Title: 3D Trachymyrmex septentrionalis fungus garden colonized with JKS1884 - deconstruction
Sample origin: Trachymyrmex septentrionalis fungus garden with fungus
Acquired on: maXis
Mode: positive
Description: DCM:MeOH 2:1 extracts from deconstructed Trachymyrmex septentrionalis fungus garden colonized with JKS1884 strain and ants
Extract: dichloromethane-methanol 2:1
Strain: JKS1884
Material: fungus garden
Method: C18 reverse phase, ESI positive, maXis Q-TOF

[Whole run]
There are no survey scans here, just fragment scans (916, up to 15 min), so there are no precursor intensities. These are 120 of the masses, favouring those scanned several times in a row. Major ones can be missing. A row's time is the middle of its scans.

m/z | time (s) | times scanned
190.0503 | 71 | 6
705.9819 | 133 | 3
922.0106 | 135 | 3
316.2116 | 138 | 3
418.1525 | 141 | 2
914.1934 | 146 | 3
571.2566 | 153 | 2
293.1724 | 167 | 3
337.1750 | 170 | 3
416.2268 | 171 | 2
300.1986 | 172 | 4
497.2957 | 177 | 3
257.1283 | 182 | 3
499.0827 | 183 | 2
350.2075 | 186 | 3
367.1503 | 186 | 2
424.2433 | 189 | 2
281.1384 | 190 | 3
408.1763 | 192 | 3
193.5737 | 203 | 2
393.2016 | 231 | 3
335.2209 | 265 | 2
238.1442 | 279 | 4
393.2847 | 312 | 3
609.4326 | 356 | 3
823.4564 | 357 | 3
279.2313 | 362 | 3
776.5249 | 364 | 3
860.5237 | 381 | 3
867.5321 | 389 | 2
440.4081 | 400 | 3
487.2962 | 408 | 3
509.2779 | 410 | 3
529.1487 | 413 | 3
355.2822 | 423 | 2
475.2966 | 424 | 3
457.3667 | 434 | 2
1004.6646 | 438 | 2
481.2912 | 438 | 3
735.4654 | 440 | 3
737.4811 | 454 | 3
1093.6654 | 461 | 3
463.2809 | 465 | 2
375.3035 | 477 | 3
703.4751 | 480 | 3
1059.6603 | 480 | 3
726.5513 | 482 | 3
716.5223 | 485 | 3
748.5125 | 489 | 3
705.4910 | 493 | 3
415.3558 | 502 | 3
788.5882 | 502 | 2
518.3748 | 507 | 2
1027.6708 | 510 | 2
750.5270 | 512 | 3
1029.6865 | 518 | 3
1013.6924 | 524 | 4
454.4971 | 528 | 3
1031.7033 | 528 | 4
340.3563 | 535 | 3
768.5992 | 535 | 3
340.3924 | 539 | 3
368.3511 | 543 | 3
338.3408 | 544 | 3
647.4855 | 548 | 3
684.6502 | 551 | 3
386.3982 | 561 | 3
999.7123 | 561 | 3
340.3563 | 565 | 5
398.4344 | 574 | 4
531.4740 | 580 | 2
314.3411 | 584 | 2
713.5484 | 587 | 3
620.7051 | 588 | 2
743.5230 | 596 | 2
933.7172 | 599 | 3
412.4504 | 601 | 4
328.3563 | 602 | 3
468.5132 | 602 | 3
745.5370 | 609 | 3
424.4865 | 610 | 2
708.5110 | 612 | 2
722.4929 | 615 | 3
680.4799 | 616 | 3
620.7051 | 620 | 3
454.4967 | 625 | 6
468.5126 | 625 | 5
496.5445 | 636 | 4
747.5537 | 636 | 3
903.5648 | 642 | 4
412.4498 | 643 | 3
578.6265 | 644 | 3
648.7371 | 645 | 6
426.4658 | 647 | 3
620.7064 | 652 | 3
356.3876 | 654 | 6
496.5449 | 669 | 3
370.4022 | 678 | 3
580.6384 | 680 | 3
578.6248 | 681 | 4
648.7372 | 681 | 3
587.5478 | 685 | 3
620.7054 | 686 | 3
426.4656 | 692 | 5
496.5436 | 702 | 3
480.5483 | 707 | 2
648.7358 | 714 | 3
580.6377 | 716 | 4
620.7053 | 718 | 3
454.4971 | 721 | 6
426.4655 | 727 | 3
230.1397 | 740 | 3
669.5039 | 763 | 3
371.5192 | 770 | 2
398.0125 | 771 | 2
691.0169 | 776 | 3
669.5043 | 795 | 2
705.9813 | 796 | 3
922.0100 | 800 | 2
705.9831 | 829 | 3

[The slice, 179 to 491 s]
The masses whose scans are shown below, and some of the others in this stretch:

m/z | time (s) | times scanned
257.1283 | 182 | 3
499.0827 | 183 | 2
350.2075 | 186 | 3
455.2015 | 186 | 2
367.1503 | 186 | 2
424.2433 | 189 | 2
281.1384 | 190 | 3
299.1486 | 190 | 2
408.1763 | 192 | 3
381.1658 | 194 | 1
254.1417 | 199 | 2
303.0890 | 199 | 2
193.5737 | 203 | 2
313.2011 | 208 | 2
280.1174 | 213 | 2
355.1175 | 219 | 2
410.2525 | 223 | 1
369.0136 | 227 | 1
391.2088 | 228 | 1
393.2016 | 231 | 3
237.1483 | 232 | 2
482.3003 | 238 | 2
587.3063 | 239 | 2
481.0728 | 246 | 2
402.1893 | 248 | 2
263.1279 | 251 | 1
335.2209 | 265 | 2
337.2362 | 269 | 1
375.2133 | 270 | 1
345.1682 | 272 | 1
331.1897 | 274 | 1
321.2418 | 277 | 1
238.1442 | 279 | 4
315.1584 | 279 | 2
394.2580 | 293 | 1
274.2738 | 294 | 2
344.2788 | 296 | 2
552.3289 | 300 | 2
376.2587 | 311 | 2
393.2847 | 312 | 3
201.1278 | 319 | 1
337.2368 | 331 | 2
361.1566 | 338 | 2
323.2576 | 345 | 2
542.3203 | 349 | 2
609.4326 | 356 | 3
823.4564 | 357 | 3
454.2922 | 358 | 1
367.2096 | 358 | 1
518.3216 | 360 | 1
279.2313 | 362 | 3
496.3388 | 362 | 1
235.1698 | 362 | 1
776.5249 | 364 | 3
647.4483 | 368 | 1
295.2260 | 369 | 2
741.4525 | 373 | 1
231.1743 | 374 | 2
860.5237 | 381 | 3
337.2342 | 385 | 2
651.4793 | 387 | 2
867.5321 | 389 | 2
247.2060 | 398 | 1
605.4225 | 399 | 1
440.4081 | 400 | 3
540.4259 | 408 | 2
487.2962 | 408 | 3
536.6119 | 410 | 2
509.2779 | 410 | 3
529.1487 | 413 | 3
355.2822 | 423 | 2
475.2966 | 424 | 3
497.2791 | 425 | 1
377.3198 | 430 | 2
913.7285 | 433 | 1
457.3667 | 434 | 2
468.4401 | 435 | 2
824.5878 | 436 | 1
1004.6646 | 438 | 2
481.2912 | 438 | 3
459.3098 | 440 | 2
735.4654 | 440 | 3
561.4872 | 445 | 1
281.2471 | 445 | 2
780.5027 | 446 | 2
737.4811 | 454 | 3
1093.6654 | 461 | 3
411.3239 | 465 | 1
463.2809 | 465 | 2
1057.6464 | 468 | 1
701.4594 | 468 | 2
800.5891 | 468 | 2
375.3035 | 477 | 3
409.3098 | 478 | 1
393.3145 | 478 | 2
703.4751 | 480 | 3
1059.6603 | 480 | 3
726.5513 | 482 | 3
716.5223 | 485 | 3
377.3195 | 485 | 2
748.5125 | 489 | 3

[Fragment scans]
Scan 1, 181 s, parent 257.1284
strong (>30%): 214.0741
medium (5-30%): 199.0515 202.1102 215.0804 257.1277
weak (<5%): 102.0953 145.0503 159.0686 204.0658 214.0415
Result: Composition C15H17N2O2+; not identified further. (p = 1.00).
Assigned peaks:
  199.0515 C11H7N2O2+ (C4H10 lost)
  214.0741 C12H10N2O2+•
  257.1277 precursor

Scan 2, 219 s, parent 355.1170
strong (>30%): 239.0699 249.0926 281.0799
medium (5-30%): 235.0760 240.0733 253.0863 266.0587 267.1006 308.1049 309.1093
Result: Likely formula C20H18O6 ([M+H]+, ion C20H19O6+). (p = 0.93).
Ranked candidates for C20H18O6 [M+H]+:
  0.38 Viridiol, COC1C(O)c2coc3c2C(C)(c2ccc4c(c2C3=O)CCC4=O)C1O
  0.06 B-norviridiol lactone, COC1C(O)c2coc(=O)c3c2C(C)(c2ccc4c(c2-3)CCC4=O)C1O
  0.56 not listed
Assigned peaks:
  235.0760 C16H11O2+
  239.0699 C15H11O3+
  249.0926 C17H13O2+
  253.0863 C16H13O3+
  266.0587 C16H10O4+•
  281.0799 C17H13O4+ (C3H6O2 lost)
  308.1049 C19H16O4+•

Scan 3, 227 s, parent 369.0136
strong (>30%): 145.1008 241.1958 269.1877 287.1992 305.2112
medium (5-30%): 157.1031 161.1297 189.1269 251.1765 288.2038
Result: Low-mass fragments fit 145.1008 C11H13+.

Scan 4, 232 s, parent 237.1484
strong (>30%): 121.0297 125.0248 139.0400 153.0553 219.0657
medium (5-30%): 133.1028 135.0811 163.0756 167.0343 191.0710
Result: Likely formula C14H20O3 ([M+H]+, ion C14H21O3+). (p = 0.96).
Ranked candidates for C14H20O3 [M+H]+:
  0.19 3-[(E)-dec-1-enyl]furan-2,5-dione, CCCCCCCCC=CC1=CC(=O)OC1=O
  0.04 3-(8-methylnon-1-enyl)furan-2,5-dione, CC(C)CCCCCC=CC1=CC(=O)OC1=O
  0.77 not listed
Assigned peaks:
  121.0297 C7H5O2+
  135.0811 C9H11O+
  139.0400 C7H7O3+ (C7H14 lost)
  153.0553 C8H9O3+ (C6H12 lost)
  163.0756 C10H11O2+ (C4H10O lost)

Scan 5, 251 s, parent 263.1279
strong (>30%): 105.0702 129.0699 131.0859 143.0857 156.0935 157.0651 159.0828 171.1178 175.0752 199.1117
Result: Composition C15H19O4+; not identified further. (p = 1.00).
Assigned peaks:
  105.0702 C8H9+
  129.0699 C10H9+
  131.0859 C10H11+
  143.0857 C11H11+
  156.0935 C12H12+•
  157.0651 C11H9O+
  171.1178 C13H15+ (C2H4O4 lost)
  175.0752 C11H11O2+ (C4H8O2 lost)
  199.1117 C14H15O+ (CH2O2 + H2O lost)

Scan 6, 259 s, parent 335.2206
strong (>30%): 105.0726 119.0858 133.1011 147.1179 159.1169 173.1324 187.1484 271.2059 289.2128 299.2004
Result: Likely formula C20H30O4 ([M+H]+, ion C20H31O4+). (p = 0.87).
Ranked candidates for C20H30O4 [M+H]+:
  0.20 C=CC1(C)CC(O)C2(CCC3C(C)(C(=O)O)CCCC3(C)C2=O)C1
  0.11 Agathic acid, C=C1CCC2C(C)(C(=O)O)CCCC2(C)C1CCC(C)=CC(=O)O
  0.69 not listed
Assigned peaks:
  119.0858 C9H11+
  133.1011 C10H13+
  147.1179 C11H15+
  159.1169 C12H15+
  173.1324 C13H17+
  187.1484 C14H19+
  271.2059 C19H27O+ (CH2O2 + H2O lost)
  299.2004 C20H27O2+ (2 H2O lost)

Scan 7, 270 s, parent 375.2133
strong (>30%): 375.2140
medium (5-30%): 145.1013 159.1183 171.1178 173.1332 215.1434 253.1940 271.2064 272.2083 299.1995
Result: Composition C20H32NaO5+; not identified further. (p = 0.98).
Assigned peaks:
  145.1013 C11H13+
  171.1178 C13H15+
  173.1332 C13H17+
  215.1434 C15H19O+
  271.2064 C19H27O+
  299.1995 C18H28NaO2+ (C2H4O3 lost)
  375.2140 precursor

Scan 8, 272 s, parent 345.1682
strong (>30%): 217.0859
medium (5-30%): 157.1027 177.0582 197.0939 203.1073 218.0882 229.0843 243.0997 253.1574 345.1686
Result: Composition C20H25O5+; not identified further. This scan alone may not settle the call. (p = 0.97).
Assigned peaks:
  203.1073 C13H15O2+
  217.0859 C13H13O3+
  345.1686 precursor

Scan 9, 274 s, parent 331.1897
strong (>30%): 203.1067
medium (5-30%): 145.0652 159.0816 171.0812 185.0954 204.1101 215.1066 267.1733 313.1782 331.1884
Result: [M+H]+ of C20H26O4; probably 15-Hydroxy-7-oxodehydroabietic acid, CC(C)(O)c1ccc2c(c1)C(=O)CC1C(C)(C(=O)O)CCCC21C or a near isomer. (p = 0.71). Class: Prenol lipids.
Ranked candidates for C20H26O4 [M+H]+:
  0.32 15-Hydroxy-7-oxodehydroabietic acid, CC(C)(O)c1ccc2c(c1)C(=O)CC1C(C)(C(=O)O)CCCC21C
  0.68 not listed
Assigned peaks:
  145.0652 C10H9O+
  159.0816 C11H11O+
  171.0812 C12H11O+
  203.1067 C13H15O2+
  215.1066 C14H15O2+
  331.1884 precursor

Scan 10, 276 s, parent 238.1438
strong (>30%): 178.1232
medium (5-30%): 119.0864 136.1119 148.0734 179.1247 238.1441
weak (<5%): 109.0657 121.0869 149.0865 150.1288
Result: Likely formula C13H19NO3 ([M+H]+, ion C13H20NO3+). (p = 0.83).
Assigned peaks:
  109.0657 C7H9O+
  119.0864 C9H11+
  136.1119 C9H14N+
  178.1232 C11H16NO+ (C2H4O2 lost)
  238.1441 precursor

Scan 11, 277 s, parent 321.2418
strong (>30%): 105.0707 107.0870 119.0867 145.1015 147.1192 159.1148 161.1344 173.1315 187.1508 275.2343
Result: Composition C20H33O3+; not identified further. This scan alone may not settle the call.

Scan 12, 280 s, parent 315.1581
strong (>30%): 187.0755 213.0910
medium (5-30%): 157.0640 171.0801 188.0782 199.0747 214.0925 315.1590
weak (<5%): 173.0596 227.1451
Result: [M+H]+ of C19H22O4; best candidate, uncertain: CC(=O)c1ccc2c(c1)C(=O)CC1C(C)(C(=O)O)CCCC21C. (p = 0.60). Class: Prenol lipids.
Ranked candidates for C19H22O4 [M+H]+:
  0.60 CC(=O)c1ccc2c(c1)C(=O)CC1C(C)(C(=O)O)CCCC21C
  0.40 not listed
Assigned peaks:
  171.0801 C12H11O+
  173.0596 C11H9O2+
  187.0755 C12H11O2+
  199.0747 C13H11O2+
  213.0910 C14H13O2+
  315.1590 precursor

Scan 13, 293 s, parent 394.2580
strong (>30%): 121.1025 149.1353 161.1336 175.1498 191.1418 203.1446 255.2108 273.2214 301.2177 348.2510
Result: Likely formula C22H35NO5 ([M+H]+, ion C22H36NO5+).

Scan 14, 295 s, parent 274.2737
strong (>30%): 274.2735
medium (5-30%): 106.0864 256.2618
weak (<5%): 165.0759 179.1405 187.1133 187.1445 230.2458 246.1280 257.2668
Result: Likely formula C16H35NO2 ([M+H]+, ion C16H36NO2+).

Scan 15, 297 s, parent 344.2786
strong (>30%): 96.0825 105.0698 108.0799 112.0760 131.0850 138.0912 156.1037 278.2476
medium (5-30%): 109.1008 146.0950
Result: Composition C19H38NO4+; not identified further. This scan alone may not settle the call.

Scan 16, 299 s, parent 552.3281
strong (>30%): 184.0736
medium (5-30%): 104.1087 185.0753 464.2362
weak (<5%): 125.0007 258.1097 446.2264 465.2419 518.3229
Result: Likely formula C26H50NO9P ([M+H]+, ion C26H51NO9P+). (p = 0.98). Class: Glycerophospholipids.
Assigned peaks:
  125.0007 C2H6O4P+
  184.0736 C5H15NO4P+

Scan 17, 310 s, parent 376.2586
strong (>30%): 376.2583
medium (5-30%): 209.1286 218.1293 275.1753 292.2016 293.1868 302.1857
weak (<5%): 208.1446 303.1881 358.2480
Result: Composition C21H34N3O3+; not identified further. (p = 0.94). Class: Benzene and substituted derivatives.
Assigned peaks:
  208.1446 C11H18N3O+
  209.1286 C11H17N2O2+
  218.1293 C12H16N3O+
  275.1753 C16H23N2O2+
  292.2016 C16H26N3O2+ (C5H8O lost)
  293.1868 C16H25N2O3+ (C5H9N lost)
  302.1857 C17H24N3O2+ (C4H10O lost)
  358.2480 C21H32N3O2+ (H2O lost)
  376.2583 precursor

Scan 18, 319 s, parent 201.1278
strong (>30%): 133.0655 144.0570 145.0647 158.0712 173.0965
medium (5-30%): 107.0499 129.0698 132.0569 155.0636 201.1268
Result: Composition C14H17O+; not identified further. (p = 0.94).
Assigned peaks:
  107.0499 C7H7O+ (C7H10 lost)
  129.0698 C10H9+ (C4H8O lost)
  132.0569 C9H8O+•
  133.0655 C9H9O+ (C5H8 lost)
  144.0570 C10H8O+•
  145.0647 C10H9O+ (C4H8 lost)
  173.0965 C12H13O+ (C2H4 lost)
  201.1268 precursor

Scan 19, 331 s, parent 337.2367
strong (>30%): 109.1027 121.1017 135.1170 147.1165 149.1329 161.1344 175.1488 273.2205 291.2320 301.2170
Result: Likely formula C20H32O4 ([M+H]+, ion C20H33O4+). (p = 0.94).
Ranked candidates for C20H32O4 [M+H]+:
  0.23 Dihydroagathic acid, C=C1CCC2C(C)(C(=O)O)CCCC2(C)C1CCC(C)CC(=O)O
  0.77 not listed
Assigned peaks:
  121.1017 C9H13+
  135.1170 C10H15+
  147.1165 C11H15+
  149.1329 C11H17+
  175.1488 C13H19+
  273.2205 C19H29O+ (CH2O2 + H2O lost)
  291.2320 C19H31O2+ (CH2O2 lost)
  301.2170 C20H29O2+ (2 H2O lost)

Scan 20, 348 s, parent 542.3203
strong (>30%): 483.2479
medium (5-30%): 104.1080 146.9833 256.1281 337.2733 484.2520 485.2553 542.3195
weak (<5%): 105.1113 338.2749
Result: Likely formula C26H50NO7P ([M+Na]+, ion C26H50NNaO7P+). (p = 0.98). Class: Glycerophospholipids.
Assigned peaks:
  104.1080 C5H14NO+
  483.2479 C23H41NaO7P+ (C3H9N lost)
  542.3195 precursor

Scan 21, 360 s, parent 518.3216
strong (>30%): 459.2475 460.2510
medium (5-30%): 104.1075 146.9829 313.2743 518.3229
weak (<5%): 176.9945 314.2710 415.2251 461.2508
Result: [M+Na]+ of LPC 16:0, C24H50NO7P. (p = 0.96).
Assigned peaks:
  104.1075 C5H14NO+
  146.9829 C2H5NaO4P+
  313.2743 C19H37O3+
  314.2710 C18H36NO3+
  459.2475 C21H41NaO7P+ (C3H9N lost)
  518.3229 precursor

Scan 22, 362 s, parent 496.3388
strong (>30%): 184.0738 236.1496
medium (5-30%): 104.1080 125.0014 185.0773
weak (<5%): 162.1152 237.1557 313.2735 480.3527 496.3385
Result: Appears at about the same time as scan 21, and together they fit one molecule, C24H50NO7P, as [M+Na]+ there and [M+H]+ here. Lipid: LPC 16:0 (C24H50NO7P, [M+H]+).
Assigned peaks:
  104.1080 C5H14NO+
  184.0738 C5H15NO4P+
  496.3385 precursor

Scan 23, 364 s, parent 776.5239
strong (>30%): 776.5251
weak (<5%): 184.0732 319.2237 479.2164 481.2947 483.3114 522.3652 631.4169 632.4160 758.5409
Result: phosphatidylcholine; PC 36:7; C44H74NO8P; [M+H]+.
Assigned peaks:
  184.0732 C5H15NO4P+
  631.4169 C37H60O6P+
  776.5251 precursor

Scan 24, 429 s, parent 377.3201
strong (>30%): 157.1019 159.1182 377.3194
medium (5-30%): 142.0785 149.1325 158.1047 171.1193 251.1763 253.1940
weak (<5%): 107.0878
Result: Likely formula C28H44O2 ([M+H-2H2O]+, ion C28H41+). This scan alone may not settle the call. (p = 0.73).
Ranked candidates:
  0.34 1alpha-hydroxyvitamin D2, C=C1C(=CC=C2CCCC3(C)C2CCC3C(C)C=CC(C)C(C)C)CC(O)CC1O as [M+H-2H2O]+
  0.04 Cc1c2c(cc3c1CCC1(C)C3CCC1C(C)C=CC(C)C(C)C)CCC=C2 as [M+H]+
  0.62 not listed
Assigned peaks:
  149.1325 C11H17+
  157.1019 C12H13+
  159.1182 C12H15+
  377.3194 precursor

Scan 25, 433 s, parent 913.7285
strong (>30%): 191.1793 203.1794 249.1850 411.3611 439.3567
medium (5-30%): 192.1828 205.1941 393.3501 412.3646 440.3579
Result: Composition C60H97O6+; not identified further. (p = 0.96).
Assigned peaks:
  191.1793 C14H23+
  203.1794 C15H23+
  249.1850 C16H25O2+
  411.3611 C29H47O+
  439.3567 C30H47O2+

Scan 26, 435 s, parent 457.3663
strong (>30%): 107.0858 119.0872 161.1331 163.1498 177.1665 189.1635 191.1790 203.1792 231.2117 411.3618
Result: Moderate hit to Oleanolic acid, CC1(C)CCC2(C(=O)O)CCC3(C)C(=CCC4C5(C)CCC(O)C(C)(C)C5CCC43C)C2C1; C30H48O3 as [M+H]+. The formula is firmer than the structure. (Prenol lipids).
Assigned peaks:
  107.0858 C8H11+
  161.1331 C12H17+
  189.1635 C14H21+
  191.1790 C14H23+
  203.1792 C15H23+
  231.2117 C17H27+
  411.3618 C29H47O+ (CH2O2 lost)

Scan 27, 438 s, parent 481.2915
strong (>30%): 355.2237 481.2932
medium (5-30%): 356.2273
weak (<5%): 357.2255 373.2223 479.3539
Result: Likely formula C28H42O5 ([M+Na]+, ion C28H42NaO5+). This scan alone may not settle the call. (p = 0.78).
Ranked candidates for C28H42O5 [M+Na]+:
  0.30 Chaxine B, CC(C)C(C)C=CC(C)C1CCC2C(=CC(=O)OC3(C)CCC(O)CC3=O)C(=O)CCC21C
  0.03 CC(C)C(C)C=CC(C)C1CCC2C(=CC(=O)OC3CCC(C)(O)C(=O)C3)C(=O)CCC21C
  0.67 not listed
Assigned peaks:
  355.2237 C21H32NaO3+
  481.2932 precursor

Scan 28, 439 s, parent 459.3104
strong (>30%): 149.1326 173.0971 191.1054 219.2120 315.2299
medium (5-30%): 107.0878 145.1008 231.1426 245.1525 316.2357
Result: Comes out with scan 27, and the two masses fit one molecule, C28H42O5, as [M+Na]+ there and [M+H]+ here. The ion is then C28H43O5+.

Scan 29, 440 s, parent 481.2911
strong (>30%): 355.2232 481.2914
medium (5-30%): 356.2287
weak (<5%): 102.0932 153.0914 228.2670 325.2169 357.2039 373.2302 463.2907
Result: Likely formula C28H42O5 ([M+Na]+, ion C28H42NaO5+). (p = 0.80). Class: Prenol lipids.
Ranked candidates for C28H42O5 [M+Na]+:
  0.41 Chaxine B, CC(C)C(C)C=CC(C)C1CCC2C(=CC(=O)OC3(C)CCC(O)CC3=O)C(=O)CCC21C
  0.04 CC(C)C(C)C=CC(C)C1CCC2C(=CC(=O)OC3CCC(C)(O)C(=O)C3)C(=O)CCC21C
  0.55 not listed
Assigned peaks:
  325.2169 C22H29O2+
  355.2232 C21H32NaO3+
  481.2914 precursor

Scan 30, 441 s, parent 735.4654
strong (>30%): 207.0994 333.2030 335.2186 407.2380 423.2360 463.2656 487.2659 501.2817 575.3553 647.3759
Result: Best ion formula, uncertain: C39H68NaO11+. (p = 0.51).
Assigned peaks:
  207.0994 C10H16NaO3+
  333.2030 C18H30NaO4+
  335.2186 C18H32NaO4+
  423.2360 C21H36NaO7+
  463.2656 C24H40NaO7+
  487.2659 C26H40NaO7+
  501.2817 C27H42NaO7+
  575.3553 C31H52NaO8+
  647.3759 C34H56NaO10+ (C5H12O lost)

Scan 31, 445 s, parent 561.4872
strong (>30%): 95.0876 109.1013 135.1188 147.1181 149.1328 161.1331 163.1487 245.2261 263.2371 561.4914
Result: Composition C36H65O4+; not identified further. (p = 1.00). Class: Fatty Acyls.
Assigned peaks:
  109.1013 C8H13+
  147.1181 C11H15+
  149.1328 C11H17+
  161.1331 C12H17+
  163.1487 C12H19+
  245.2261 C18H29+
  263.2371 C18H31O+
  561.4914 precursor

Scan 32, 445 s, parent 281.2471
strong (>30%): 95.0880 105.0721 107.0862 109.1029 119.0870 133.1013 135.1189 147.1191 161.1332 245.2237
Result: Composition C18H33O2+; not identified further. This scan alone may not settle the call. Much of the strong signal is not assigned to this ion.

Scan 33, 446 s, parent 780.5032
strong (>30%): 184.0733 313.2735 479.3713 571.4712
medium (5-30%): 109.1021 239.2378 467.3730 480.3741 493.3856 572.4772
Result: Low-mass fragments fit 109.1021 C8H13+.

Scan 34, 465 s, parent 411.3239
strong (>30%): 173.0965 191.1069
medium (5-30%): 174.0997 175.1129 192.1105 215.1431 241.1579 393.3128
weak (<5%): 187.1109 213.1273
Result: Composition C28H43O2+; not identified further. (p = 1.00). Class: Steroids and steroid derivatives.
Assigned peaks:
  173.0965 C12H13O+
  175.1129 C12H15O+
  191.1069 C12H15O2+
  213.1273 C15H17O+
  215.1431 C15H19O+
  241.1579 C17H21O+

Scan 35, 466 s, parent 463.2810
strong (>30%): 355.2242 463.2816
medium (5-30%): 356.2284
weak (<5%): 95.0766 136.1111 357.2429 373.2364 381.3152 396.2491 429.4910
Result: Best ion formula, uncertain: C28H40NaO4+. This scan alone may not settle the call. (p = 0.78).
Ranked candidates for C28H40O4 [M+Na]+:
  0.22 Jiangxienone, CC(C)C(C)C=CC(C)C1CCC2C(=CC(=O)OC3(C)CCC=CC3=O)C(=O)CCC21C
  0.78 not listed
Assigned peaks:
  355.2242 C21H32NaO3+
  463.2816 precursor

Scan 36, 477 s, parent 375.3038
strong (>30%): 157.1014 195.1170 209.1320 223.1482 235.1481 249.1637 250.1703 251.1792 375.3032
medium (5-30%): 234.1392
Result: Best ion formula, uncertain: C28H39+. This scan alone may not settle the call. (p = 0.89).
Assigned peaks:
  157.1014 C12H13+
  195.1170 C15H15+
  209.1320 C16H17+
  223.1482 C17H19+
  235.1481 C18H19+
  249.1637 C19H21+
  251.1792 C19H23+
  375.3032 precursor

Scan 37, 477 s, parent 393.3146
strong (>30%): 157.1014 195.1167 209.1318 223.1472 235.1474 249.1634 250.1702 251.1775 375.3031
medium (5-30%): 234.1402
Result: Best ion formula, uncertain: C28H41O+. (p = 0.86).
Assigned peaks:
  157.1014 C12H13+
  195.1167 C15H15+
  234.1402 C18H18+•
  235.1474 C18H19+
  249.1634 C19H21+

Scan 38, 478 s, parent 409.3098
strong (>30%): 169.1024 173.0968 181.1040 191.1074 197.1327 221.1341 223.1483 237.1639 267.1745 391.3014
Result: Composition C28H41O2+; not identified further. (p = 0.93).
Assigned peaks:
  169.1024 C13H13+
  173.0968 C12H13O+
  191.1074 C12H15O2+
  197.1327 C15H17+
  221.1341 C17H17+
  223.1483 C17H19+
  237.1639 C18H21+
  267.1745 C19H23O+
  391.3014 C28H39O+ (H2O lost)

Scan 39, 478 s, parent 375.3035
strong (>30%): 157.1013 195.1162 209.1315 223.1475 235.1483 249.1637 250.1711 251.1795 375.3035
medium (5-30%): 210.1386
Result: Composition C28H39+; not identified further. This scan alone may not settle the call. (p = 0.90).
Assigned peaks:
  157.1013 C12H13+
  195.1162 C15H15+
  223.1475 C17H19+
  235.1483 C18H19+
  249.1637 C19H21+
  250.1711 C19H22+•
  251.1795 C19H23+
  375.3035 precursor

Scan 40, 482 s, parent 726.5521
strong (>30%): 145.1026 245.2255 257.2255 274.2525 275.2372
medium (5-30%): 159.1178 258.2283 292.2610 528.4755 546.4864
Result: Likely formula C41H75NO9 ([M+H]+, ion C41H76NO9+). (p = 0.93). Class: Sphingolipids.
Assigned peaks:
  159.1178 C12H15+
  274.2525 C19H32N+
  275.2372 C19H31O+

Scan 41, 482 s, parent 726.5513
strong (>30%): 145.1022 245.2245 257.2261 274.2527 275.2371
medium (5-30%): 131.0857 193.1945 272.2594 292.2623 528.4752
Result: Likely formula C41H75NO9 ([M+H]+, ion C41H76NO9+). (p = 0.96). Class: Sphingolipids.
Assigned peaks:
  131.0857 C10H11+
  145.1022 C11H13+
  193.1945 C14H25+
  257.2261 C19H29+
  272.2594 C16H34NO2+
  274.2527 C19H32N+
  275.2371 C19H31O+

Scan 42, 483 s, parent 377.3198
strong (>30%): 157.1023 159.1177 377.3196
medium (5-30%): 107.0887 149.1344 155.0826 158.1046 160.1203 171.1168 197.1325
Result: Best ion formula, uncertain: C28H41+. (p = 0.75).
Assigned peaks:
  157.1023 C12H13+
  159.1177 C12H15+
  171.1168 C13H15+
  197.1325 C15H17+
  377.3196 precursor

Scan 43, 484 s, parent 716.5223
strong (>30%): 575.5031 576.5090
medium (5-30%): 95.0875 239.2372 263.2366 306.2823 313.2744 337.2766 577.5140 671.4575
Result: PE 34:2, C39H74NO8P, [M+H]+; phosphatidylethanolamine by its class-specific fragments.
Assigned peaks:
  239.2372 C16H31O+
  263.2366 C18H31O+
  313.2744 C19H37O3+
  575.5031 C37H67O4+

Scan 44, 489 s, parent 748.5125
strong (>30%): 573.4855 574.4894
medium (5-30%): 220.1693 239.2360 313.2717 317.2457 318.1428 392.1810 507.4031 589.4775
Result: Likely formula C39H74NO10P ([M+H]+, ion C39H75NO10P+).

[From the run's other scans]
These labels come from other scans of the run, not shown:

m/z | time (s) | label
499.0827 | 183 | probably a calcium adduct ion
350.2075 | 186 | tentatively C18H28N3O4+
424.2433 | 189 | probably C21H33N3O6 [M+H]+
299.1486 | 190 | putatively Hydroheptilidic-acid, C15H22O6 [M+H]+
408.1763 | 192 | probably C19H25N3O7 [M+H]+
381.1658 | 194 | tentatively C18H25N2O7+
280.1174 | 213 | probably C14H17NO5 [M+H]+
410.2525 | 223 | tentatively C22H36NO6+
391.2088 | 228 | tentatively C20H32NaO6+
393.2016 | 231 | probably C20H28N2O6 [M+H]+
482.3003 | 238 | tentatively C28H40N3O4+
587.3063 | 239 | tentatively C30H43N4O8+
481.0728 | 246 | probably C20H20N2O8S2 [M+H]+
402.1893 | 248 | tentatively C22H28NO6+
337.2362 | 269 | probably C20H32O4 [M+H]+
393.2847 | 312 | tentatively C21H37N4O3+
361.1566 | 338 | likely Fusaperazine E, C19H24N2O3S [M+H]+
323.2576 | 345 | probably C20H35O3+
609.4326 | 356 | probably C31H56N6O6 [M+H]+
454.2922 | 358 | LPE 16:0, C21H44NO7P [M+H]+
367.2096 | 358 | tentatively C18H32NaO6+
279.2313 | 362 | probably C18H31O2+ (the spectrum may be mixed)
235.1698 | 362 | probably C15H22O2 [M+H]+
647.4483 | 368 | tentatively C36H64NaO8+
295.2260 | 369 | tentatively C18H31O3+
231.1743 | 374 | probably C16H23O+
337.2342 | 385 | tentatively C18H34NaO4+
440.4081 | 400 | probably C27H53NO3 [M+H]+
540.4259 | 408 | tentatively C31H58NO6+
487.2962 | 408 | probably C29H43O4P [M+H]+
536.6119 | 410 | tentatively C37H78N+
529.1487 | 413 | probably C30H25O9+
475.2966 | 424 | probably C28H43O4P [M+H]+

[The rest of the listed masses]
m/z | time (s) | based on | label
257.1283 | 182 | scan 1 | C15H17N2O2+
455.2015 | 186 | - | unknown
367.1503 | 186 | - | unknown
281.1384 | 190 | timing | probably [M+H-H2O]+ of the molecule that gives 299.1486 (putatively Hydroheptilidic-acid)
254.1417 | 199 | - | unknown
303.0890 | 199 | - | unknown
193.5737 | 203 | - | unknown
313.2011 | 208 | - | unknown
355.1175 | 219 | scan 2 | probably C20H18O6 [M+H]+
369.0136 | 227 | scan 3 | unknown
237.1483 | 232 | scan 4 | probably C14H20O3 [M+H]+
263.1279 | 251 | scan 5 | C15H19O4+
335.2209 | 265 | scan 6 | probably C20H30O4 [M+H]+
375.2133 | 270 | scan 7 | C20H32NaO5+
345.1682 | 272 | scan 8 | probably C20H25O5+
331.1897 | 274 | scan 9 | likely 15-Hydroxy-7-oxodehydroabietic acid or an isomer, C20H26O4 [M+H]+
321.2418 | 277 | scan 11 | probably C20H33O3+
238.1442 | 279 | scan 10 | probably C13H19NO3 [M+H]+
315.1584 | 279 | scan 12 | tentatively CC(=O)c1ccc2c(c1)C(=O)CC1C(C)(C(=O)O)CCCC21C, C19H22O4 [M+H]+
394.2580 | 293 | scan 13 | probably C22H35NO5 [M+H]+
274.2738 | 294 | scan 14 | probably C16H35NO2 [M+H]+
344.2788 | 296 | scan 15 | probably C19H38NO4+
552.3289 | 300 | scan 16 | probably C26H50NO9P [M+H]+
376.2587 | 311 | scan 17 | C21H34N3O3+
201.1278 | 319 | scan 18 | C14H17O+
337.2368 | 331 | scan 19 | probably C20H32O4 [M+H]+
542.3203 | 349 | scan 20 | probably C26H50NO7P [M+Na]+
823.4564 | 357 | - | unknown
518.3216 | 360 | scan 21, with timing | probably [M+Na]+ of the molecule that gives 496.3388 (LPC 16:0)
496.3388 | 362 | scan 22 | LPC 16:0, C24H50NO7P [M+H]+
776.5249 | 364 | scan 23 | PC 36:7, C44H74NO8P [M+H]+
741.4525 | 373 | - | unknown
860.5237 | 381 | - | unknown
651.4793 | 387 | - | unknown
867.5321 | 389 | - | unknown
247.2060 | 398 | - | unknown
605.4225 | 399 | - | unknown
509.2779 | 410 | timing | probably [M+Na]+ of the molecule that gives 487.2962 (C29H43O4P)
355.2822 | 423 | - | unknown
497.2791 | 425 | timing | probably [M+Na]+ of the molecule that gives 475.2966 (C28H43O4P)
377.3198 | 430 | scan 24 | probably C28H44O2 [M+H-2H2O]+
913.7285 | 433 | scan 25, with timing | probably [2M+H]+ of the molecule that gives 457.3667 (tentatively Oleanolic acid or an isomer)
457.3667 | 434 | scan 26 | tentatively Oleanolic acid or an isomer, C30H48O3 [M+H]+
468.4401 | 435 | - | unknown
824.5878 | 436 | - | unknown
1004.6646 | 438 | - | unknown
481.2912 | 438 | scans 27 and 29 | probably C28H42O5 [M+Na]+
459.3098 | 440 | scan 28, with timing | probably [M+H]+ of the molecule that gives 481.2912 (C28H42O5)
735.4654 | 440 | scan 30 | tentatively C39H68NaO11+
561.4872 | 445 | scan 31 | C36H65O4+
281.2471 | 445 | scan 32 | probably C18H33O2+ (the spectrum may be mixed)
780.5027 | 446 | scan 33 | unknown
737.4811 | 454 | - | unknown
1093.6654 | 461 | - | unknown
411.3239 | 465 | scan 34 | C28H43O2+
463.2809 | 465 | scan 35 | tentatively C28H40NaO4+
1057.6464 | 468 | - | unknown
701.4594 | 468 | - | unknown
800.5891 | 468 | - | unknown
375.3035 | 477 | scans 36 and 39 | tentatively C28H39+
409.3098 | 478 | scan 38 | C28H41O2+
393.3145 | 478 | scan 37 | tentatively C28H41O+
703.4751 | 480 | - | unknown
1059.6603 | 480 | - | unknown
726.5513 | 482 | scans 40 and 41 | probably C41H75NO9 [M+H]+
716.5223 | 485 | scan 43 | PE 34:2, C39H74NO8P [M+H]+
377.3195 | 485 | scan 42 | tentatively C28H41+
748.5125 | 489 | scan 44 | probably C39H74NO10P [M+H]+

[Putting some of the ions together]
- At 190 s, 2 masses probably come from one molecule, putatively Hydroheptilidic-acid (C15H22O6): 299.1486 [M+H]+ and 281.1384 [M+H-H2O]+.
- At 362 s, 2 masses probably come from one molecule, LPC 16:0 (C24H50NO7P): 496.3388 [M+H]+ and 518.3216 [M+Na]+.
- At 408 s, 2 masses probably come from one molecule, C29H43O4P: 487.2962 [M+H]+ and 509.2779 [M+Na]+.
- At 424 s, 2 masses probably come from one molecule, C28H43O4P: 475.2966 [M+H]+ and 497.2791 [M+Na]+.
- At 434 s, 2 masses probably come from one molecule, tentatively Oleanolic acid or an isomer (C30H48O3): 457.3667 [M+H]+ and 913.7285 [2M+H]+.
- At 438 s, 2 masses probably come from one molecule, C28H42O5: 481.2912 [M+Na]+ and 459.3098 [M+H]+.